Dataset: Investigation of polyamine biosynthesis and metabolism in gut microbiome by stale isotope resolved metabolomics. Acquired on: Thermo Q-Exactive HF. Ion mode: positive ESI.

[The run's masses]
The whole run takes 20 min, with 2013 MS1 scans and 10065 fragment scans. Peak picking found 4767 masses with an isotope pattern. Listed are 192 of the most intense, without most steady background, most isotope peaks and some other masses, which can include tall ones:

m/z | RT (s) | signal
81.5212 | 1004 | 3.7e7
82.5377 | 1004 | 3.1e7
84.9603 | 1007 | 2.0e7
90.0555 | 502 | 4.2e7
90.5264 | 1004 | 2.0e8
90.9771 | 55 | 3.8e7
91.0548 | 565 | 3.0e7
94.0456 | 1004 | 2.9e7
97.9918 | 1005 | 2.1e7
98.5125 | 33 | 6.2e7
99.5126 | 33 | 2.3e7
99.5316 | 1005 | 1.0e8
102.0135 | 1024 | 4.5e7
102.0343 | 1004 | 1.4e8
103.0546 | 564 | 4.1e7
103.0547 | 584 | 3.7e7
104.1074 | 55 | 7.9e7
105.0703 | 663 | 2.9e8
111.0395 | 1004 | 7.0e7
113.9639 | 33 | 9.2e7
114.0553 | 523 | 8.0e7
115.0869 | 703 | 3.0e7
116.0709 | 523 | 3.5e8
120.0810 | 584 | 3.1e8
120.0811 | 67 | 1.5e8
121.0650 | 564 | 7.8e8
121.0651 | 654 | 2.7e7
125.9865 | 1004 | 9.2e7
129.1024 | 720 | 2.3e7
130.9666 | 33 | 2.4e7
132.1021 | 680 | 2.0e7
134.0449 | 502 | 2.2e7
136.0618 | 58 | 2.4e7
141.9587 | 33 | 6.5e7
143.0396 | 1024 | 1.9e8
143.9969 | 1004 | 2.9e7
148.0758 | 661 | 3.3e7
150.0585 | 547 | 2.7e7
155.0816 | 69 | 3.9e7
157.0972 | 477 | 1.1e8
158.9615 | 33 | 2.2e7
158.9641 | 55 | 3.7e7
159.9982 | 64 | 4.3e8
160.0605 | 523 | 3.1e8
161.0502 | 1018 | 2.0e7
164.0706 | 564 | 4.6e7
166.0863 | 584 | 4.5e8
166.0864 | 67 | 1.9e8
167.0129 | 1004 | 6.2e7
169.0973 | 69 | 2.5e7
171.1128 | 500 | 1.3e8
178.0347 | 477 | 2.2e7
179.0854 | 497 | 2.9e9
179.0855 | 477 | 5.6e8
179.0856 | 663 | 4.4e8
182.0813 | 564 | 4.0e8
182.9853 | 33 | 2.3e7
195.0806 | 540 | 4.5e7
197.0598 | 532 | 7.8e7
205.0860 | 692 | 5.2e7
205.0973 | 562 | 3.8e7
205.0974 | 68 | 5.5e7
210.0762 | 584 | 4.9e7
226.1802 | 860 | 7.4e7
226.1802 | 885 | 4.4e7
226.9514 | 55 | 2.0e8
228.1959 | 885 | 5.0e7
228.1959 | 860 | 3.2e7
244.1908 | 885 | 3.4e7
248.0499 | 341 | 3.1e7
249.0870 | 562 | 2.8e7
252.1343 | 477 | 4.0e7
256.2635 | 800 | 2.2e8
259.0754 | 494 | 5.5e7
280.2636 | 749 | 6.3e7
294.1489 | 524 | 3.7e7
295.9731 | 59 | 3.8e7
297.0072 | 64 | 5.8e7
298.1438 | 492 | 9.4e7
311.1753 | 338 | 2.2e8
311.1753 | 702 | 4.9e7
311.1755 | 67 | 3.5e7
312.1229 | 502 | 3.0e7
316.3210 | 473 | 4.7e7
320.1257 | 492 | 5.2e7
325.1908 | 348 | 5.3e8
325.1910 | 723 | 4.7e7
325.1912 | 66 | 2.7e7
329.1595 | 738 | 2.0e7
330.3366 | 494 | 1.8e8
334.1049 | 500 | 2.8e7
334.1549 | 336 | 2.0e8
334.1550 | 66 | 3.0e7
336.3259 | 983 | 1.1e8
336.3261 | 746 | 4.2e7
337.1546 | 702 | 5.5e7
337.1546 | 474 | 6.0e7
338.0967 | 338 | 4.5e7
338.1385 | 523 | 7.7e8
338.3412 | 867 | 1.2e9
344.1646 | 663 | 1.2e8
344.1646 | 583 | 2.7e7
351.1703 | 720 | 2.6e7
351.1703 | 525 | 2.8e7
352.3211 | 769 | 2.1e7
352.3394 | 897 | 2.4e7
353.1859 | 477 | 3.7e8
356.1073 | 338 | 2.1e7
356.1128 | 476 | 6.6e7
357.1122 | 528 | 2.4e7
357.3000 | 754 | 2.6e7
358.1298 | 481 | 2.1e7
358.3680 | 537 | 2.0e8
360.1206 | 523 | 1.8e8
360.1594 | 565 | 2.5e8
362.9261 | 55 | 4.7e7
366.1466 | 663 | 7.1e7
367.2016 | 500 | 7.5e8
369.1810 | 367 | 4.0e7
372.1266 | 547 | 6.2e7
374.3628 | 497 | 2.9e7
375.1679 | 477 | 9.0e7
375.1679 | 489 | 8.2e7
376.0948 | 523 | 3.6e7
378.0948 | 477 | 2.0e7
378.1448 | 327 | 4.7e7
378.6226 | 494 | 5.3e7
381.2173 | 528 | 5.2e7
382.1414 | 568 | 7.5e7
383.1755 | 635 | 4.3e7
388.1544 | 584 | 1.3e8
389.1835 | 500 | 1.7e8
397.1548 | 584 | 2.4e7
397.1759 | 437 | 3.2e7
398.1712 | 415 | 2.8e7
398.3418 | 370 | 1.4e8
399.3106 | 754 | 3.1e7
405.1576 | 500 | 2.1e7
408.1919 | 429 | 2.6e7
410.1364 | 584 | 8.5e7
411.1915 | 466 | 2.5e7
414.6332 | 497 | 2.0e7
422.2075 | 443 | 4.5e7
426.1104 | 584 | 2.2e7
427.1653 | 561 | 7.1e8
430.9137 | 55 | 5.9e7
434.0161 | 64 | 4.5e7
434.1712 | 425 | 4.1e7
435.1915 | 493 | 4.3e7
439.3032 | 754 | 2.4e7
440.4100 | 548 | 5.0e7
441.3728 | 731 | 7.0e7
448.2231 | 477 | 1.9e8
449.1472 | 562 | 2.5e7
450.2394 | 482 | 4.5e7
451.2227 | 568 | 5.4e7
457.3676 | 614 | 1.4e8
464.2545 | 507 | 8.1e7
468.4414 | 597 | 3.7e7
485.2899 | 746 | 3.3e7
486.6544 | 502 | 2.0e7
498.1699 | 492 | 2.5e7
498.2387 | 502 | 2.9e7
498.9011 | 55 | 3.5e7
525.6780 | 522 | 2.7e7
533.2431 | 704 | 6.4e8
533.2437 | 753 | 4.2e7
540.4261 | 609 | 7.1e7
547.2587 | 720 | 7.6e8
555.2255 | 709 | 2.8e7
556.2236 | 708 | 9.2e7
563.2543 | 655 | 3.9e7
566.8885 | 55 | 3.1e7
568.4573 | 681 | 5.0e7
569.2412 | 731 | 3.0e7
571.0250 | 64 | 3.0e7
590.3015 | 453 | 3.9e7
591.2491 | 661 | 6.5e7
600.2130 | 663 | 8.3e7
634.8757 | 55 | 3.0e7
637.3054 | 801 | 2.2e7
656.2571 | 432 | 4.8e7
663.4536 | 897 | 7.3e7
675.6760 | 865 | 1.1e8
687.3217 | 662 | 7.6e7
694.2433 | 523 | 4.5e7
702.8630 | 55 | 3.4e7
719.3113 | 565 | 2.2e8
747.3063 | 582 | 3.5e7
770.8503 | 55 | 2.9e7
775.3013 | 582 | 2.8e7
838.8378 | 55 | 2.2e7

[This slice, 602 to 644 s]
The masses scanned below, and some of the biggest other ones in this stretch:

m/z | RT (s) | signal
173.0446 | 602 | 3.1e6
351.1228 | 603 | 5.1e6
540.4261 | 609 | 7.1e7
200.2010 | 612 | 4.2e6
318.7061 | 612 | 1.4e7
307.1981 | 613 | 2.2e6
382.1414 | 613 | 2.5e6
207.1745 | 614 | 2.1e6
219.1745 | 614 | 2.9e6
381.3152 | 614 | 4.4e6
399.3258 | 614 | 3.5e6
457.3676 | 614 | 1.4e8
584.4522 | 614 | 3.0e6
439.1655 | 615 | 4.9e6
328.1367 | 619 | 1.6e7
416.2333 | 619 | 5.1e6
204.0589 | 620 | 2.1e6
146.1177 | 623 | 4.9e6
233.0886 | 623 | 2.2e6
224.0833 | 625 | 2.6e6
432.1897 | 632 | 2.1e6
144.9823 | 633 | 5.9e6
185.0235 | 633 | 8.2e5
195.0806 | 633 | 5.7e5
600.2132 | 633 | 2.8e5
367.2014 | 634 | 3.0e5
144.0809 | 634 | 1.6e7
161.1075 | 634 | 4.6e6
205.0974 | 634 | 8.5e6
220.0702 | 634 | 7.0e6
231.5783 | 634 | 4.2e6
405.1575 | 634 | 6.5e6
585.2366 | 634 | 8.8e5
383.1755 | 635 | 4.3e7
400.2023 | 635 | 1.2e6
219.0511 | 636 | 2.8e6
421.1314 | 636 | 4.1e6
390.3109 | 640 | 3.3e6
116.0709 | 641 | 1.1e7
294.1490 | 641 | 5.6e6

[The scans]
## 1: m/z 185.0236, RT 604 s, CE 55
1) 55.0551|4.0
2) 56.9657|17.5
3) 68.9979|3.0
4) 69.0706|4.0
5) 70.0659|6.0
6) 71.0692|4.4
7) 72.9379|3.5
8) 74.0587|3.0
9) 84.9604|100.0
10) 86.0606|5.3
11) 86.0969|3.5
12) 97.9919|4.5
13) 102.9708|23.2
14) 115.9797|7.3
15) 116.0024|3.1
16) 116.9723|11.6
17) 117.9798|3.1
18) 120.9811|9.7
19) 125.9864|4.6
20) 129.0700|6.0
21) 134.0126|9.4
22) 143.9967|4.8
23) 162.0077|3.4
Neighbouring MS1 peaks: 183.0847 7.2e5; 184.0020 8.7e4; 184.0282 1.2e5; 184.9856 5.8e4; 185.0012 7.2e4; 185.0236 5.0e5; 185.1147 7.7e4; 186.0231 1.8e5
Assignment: Reads as inorganic or metal-containing ion. (p = 0.80)

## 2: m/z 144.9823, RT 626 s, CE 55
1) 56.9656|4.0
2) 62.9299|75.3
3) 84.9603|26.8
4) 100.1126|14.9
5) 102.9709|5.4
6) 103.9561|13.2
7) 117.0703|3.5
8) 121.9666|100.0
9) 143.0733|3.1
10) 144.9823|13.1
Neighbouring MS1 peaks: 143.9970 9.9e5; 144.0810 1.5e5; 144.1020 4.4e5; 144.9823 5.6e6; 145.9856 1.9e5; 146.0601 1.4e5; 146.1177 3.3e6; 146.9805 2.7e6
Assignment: Reads as inorganic or metal-containing ion. (p = 0.80)

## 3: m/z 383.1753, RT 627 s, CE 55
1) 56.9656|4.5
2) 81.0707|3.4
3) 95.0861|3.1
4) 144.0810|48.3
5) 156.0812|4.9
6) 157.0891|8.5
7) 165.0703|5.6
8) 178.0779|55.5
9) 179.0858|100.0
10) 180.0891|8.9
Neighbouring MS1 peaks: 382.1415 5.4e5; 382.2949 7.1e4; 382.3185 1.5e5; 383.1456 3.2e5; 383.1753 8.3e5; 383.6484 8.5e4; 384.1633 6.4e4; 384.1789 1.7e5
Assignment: C25H23N2O2+; most likely C25H22N2O2 as [M+H]+. No structure assigned. (p = 0.96).
Chance of each structure for C25H22N2O2 [M+H]+: 9H-fluoren-9-ylmethyl N-[2-(1H-indol-3-yl)ethyl]carbamate, O=C(NCCc1c[nH]c2ccccc12)OCC1c2ccccc2-c2ccccc21 (in silico), p=0.14; none of these, p=0.86

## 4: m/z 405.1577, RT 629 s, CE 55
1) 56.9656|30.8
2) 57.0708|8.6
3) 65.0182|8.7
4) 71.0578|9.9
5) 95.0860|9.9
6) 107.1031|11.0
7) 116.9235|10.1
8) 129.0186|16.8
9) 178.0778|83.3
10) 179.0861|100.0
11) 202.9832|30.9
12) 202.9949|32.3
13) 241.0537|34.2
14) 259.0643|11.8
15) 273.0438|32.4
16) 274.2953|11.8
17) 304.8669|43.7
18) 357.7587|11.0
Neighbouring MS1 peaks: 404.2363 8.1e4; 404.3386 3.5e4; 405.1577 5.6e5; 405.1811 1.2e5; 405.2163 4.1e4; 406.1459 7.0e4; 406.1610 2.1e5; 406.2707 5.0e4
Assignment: Comes out with scan 3, and the two masses fit one molecule, C25H22N2O2, as [M+H]+ there and [M+Na]+ here. That would make the ion C25H22N2NaO2+.

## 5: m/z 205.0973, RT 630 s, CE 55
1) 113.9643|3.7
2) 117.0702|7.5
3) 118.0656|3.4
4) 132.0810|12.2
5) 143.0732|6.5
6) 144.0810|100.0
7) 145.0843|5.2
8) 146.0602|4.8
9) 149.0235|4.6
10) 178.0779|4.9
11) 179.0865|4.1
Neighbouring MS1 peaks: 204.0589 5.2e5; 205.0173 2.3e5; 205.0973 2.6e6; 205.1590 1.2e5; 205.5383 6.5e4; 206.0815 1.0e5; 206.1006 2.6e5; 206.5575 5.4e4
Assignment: Ion formula C11H13N2O2+; adduct and structure open. (p = 1.00) Class: Indoles and derivatives.

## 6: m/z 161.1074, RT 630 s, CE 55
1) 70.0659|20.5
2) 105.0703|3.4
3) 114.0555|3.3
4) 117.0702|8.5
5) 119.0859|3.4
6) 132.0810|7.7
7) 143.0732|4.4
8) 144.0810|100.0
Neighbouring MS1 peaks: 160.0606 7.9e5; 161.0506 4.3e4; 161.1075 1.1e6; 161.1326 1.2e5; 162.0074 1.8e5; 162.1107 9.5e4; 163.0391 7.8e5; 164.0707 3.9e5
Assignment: C10H13N2+; most likely C10H12N2 as [M+H]+. No structure assigned. (p = 0.93).
Chance of each structure for C10H12N2 [M+H]+: Tryptamine, NCCc1c[nH]c2ccccc12, p=0.20; none of these, p=0.80

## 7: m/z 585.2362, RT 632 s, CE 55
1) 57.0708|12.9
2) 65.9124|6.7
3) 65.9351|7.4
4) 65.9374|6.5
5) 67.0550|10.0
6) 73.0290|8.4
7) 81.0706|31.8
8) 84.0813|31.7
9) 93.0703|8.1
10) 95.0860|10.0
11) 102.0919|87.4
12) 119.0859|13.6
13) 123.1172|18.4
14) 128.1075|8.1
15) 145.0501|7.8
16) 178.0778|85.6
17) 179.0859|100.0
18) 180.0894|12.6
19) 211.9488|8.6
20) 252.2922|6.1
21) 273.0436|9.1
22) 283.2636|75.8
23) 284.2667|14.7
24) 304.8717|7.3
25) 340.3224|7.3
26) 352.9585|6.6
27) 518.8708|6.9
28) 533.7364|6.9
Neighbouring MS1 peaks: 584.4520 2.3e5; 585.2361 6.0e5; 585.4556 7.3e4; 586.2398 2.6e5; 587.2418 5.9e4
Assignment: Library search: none. No formula scored well. By mass alone: 123.1172 C9H15+, 119.0859 C9H11+, 102.0919 C5H12NO+, 84.0813 C5H10N+, 81.0706 C6H9+. Possible markers: 84.0813 (lysine or pipecolate immonium).

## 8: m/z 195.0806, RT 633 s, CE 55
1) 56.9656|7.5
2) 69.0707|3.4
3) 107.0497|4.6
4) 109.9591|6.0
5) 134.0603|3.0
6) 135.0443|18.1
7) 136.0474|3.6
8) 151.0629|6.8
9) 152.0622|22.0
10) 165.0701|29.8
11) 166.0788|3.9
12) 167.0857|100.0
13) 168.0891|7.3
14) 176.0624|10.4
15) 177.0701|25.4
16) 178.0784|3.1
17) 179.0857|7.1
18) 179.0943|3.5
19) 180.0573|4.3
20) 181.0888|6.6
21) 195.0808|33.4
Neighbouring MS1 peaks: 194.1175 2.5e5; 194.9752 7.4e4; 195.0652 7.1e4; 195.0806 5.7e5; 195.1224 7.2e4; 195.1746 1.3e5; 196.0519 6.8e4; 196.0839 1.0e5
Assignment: C14H11O+; most likely C14H10O as [M+H]+. No structure assigned. (p = 0.74).
Chance of each structure for C14H10O [M+H]+: 9-phenanthrol, Oc1cc2ccccc2c2ccccc12, p=0.06; 9,10-epoxy-9,10-dihydrophenanthrene, c1ccc2c(c1)-c1ccccc1C1OC21, p=0.04; 1-Hydroxyphenanthrene, Oc1cccc2c1ccc1ccccc12, p=0.03; none of these, p=0.87

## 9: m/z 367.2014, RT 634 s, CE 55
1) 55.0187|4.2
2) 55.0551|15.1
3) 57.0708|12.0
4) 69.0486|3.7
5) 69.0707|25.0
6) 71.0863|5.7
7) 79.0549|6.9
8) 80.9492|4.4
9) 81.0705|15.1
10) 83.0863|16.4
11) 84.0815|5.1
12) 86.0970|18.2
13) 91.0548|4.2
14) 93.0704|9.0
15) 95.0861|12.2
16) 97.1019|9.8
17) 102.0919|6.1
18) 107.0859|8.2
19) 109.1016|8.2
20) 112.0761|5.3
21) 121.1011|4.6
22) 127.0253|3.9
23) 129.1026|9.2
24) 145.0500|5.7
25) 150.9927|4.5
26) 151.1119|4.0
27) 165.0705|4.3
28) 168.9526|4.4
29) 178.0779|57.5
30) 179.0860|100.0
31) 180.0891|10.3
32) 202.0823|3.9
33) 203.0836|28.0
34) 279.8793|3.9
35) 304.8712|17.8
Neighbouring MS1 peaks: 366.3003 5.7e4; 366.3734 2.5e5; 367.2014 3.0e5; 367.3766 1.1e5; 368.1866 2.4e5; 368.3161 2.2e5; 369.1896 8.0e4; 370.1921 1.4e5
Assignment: C22H27N2O3+; most likely C22H26N2O3 as [M+H]+. No structure assigned. (p = 0.76).
Chance of each structure for C22H26N2O3 [M+H]+: CC(=O)NCCCCCNC(=O)OCC1c2ccccc2-c2ccccc21 (in silico), p=0.12; none of these, p=0.88

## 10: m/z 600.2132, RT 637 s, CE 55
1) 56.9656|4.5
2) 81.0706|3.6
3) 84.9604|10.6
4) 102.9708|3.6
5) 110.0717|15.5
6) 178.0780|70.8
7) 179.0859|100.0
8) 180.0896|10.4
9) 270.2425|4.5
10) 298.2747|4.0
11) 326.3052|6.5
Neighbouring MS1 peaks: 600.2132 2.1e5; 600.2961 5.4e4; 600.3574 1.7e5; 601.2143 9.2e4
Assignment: C36H30N3O6+; most likely C36H29N3O6 as [M+H]+. No structure assigned. (p = 0.77) The spectrum may be mixed.
Chance of each structure for C36H29N3O6 [M+H]+: Fmoc-His(Fmoc)-OH, O=C(NC(Cc1cn(C(=O)OCC2c3ccccc3-c3ccccc32)cn1)C(=O)O)OCC1c2ccccc2-c2ccccc21, p=0.49; O=C(O)C(Cc1cnc[nH]1)N(C(=O)OCC1c2ccccc2-c2ccccc21)C(=O)OCC1c2ccccc2-c2ccccc21, p=0.08; O=C(NC(Cc1cncn1C(=O)OCC1c2ccccc2-c2ccccc21)C(=O)O)OCC1c2ccccc2-c2ccccc21, p=0.04; none of these, p=0.39

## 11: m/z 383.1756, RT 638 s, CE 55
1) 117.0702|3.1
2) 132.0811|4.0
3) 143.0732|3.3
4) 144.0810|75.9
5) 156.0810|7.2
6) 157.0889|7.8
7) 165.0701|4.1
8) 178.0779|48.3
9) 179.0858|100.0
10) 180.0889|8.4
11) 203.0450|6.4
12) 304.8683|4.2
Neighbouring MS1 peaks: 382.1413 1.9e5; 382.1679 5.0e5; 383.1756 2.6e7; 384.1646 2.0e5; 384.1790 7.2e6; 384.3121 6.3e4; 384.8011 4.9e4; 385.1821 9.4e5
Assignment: C25H23N2O2+; most likely C25H22N2O2 as [M+H]+. No structure assigned. (p = 0.98).
Chance of each structure for C25H22N2O2 [M+H]+: 9H-fluoren-9-ylmethyl N-[2-(1H-indol-3-yl)ethyl]carbamate, O=C(NCCc1c[nH]c2ccccc12)OCC1c2ccccc2-c2ccccc21 (in silico), p=0.14; none of these, p=0.86

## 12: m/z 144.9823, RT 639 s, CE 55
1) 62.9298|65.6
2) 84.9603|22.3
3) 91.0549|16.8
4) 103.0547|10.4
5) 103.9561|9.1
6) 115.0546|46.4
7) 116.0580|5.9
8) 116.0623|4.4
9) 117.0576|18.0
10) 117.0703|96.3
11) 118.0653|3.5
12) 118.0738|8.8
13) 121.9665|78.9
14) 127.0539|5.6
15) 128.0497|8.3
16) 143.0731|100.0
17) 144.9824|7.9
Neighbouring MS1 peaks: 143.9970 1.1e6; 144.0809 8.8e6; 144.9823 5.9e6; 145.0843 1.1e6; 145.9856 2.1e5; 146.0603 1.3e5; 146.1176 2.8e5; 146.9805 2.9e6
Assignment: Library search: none. No formula scored well. Precursor loses C2H4O2 to 84.9603.

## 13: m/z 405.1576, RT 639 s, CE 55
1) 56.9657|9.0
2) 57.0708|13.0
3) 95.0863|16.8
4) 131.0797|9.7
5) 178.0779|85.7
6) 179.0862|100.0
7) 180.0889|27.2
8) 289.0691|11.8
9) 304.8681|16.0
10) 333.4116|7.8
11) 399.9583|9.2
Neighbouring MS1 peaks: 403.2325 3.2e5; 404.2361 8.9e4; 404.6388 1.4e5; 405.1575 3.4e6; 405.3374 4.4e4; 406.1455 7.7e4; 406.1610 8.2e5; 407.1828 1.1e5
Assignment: Comes out with scan 3, and together they fit one molecule, C25H22N2O2, as [M+H]+ there and [M+Na]+ here. The ion is then C25H22N2NaO2+.

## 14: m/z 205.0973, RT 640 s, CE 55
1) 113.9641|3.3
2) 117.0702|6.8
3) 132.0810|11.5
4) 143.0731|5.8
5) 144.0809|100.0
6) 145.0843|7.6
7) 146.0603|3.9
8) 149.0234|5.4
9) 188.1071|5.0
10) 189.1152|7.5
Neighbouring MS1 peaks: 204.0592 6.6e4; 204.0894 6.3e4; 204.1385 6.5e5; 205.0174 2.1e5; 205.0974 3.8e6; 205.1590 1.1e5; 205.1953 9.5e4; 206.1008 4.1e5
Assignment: C11H13N2O2+; most likely C11H12N2O2 as [M+H]+. No structure assigned. (p = 0.86) Class: Indoles and derivatives.

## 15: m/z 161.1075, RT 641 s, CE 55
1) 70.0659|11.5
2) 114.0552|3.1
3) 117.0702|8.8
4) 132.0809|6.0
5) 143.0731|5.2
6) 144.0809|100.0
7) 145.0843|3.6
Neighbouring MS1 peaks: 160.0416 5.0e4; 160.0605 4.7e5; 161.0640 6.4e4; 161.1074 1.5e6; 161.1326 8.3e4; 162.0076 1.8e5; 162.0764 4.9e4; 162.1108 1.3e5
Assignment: C10H13N2+; most likely C10H12N2 as [M+H]+. No structure assigned. (p = 0.94).
Chance of each structure for C10H12N2 [M+H]+: Tryptamine, NCCc1c[nH]c2ccccc12, p=0.20; none of these, p=0.80

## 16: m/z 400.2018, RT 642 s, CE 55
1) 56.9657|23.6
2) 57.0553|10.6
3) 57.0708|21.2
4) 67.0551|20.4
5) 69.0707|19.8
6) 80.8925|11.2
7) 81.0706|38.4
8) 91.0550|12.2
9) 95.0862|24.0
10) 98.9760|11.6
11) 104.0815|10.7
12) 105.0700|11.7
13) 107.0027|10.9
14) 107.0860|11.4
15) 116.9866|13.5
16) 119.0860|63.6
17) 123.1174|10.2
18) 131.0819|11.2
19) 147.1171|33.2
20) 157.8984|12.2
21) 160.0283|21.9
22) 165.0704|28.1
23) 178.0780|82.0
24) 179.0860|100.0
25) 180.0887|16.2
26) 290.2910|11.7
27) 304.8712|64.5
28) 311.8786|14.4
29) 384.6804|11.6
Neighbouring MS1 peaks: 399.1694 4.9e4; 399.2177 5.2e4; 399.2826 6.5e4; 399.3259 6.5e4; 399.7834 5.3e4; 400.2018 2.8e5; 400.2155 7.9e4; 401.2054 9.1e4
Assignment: This mass peaks at the same time as that of scan 3, and together they fit one molecule, C25H22N2O2, as [M+H]+ there and [M+NH4]+ here. So this ion is probably C25H26N3O2+.

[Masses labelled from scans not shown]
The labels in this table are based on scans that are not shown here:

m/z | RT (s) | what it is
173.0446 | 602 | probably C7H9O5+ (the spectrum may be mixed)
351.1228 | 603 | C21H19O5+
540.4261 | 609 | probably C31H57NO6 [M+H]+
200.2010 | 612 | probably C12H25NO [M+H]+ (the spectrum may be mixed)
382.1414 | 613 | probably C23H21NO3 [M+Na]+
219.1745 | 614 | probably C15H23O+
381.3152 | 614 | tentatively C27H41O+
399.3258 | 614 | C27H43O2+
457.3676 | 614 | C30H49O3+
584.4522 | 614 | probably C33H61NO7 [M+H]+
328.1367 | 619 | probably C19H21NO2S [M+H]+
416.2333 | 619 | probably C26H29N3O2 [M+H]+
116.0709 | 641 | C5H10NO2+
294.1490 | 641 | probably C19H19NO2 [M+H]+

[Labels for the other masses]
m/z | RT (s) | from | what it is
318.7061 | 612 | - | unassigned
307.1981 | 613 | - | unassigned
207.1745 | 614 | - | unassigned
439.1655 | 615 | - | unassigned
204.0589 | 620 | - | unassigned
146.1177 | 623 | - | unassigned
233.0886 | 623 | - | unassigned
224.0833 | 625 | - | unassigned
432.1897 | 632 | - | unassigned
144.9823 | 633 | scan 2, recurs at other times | probably an inorganic or metal-containing ion (perhaps background, or a peak's tail)
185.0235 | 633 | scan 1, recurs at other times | probably an inorganic or metal-containing ion (perhaps background, or a peak's tail)
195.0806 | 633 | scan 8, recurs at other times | probably C14H10O [M+H]+ (perhaps background, or a peak's tail)
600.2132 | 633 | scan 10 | probably C36H29N3O6 [M+H]+ (the spectrum may be mixed)
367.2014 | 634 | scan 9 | probably C22H26N2O3 [M+H]+
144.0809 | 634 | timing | probably [M+H-NH3]+ of the molecule that gives 161.1075 (C10H12N2)
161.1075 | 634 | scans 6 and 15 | probably C10H12N2 [M+H]+
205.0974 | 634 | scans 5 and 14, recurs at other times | probably C11H12N2O2 [M+H]+ (perhaps background, or a peak's tail)
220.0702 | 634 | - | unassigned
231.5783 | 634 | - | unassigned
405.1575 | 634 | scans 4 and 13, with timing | probably [M+Na]+ of the molecule that gives 383.1755 (C25H22N2O2)
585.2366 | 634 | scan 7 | unassigned
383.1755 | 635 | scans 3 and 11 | probably C25H22N2O2 [M+H]+
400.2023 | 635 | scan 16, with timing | probably [M+NH4]+ of the molecule that gives 383.1755 (C25H22N2O2)
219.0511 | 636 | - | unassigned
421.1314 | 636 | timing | probably [M+K]+ of the molecule that gives 383.1755 (C25H22N2O2)
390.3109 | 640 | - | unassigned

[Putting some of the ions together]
- At 634 s, 2 masses probably come from one molecule, C10H12N2: 161.1075 [M+H]+ and 144.0809 [M+H-NH3]+.
- At 635 s, 4 masses probably come from one molecule, C25H22N2O2: 383.1755 [M+H]+, 405.1575 [M+Na]+, 400.2023 [M+NH4]+ and 421.1314 [M+K]+.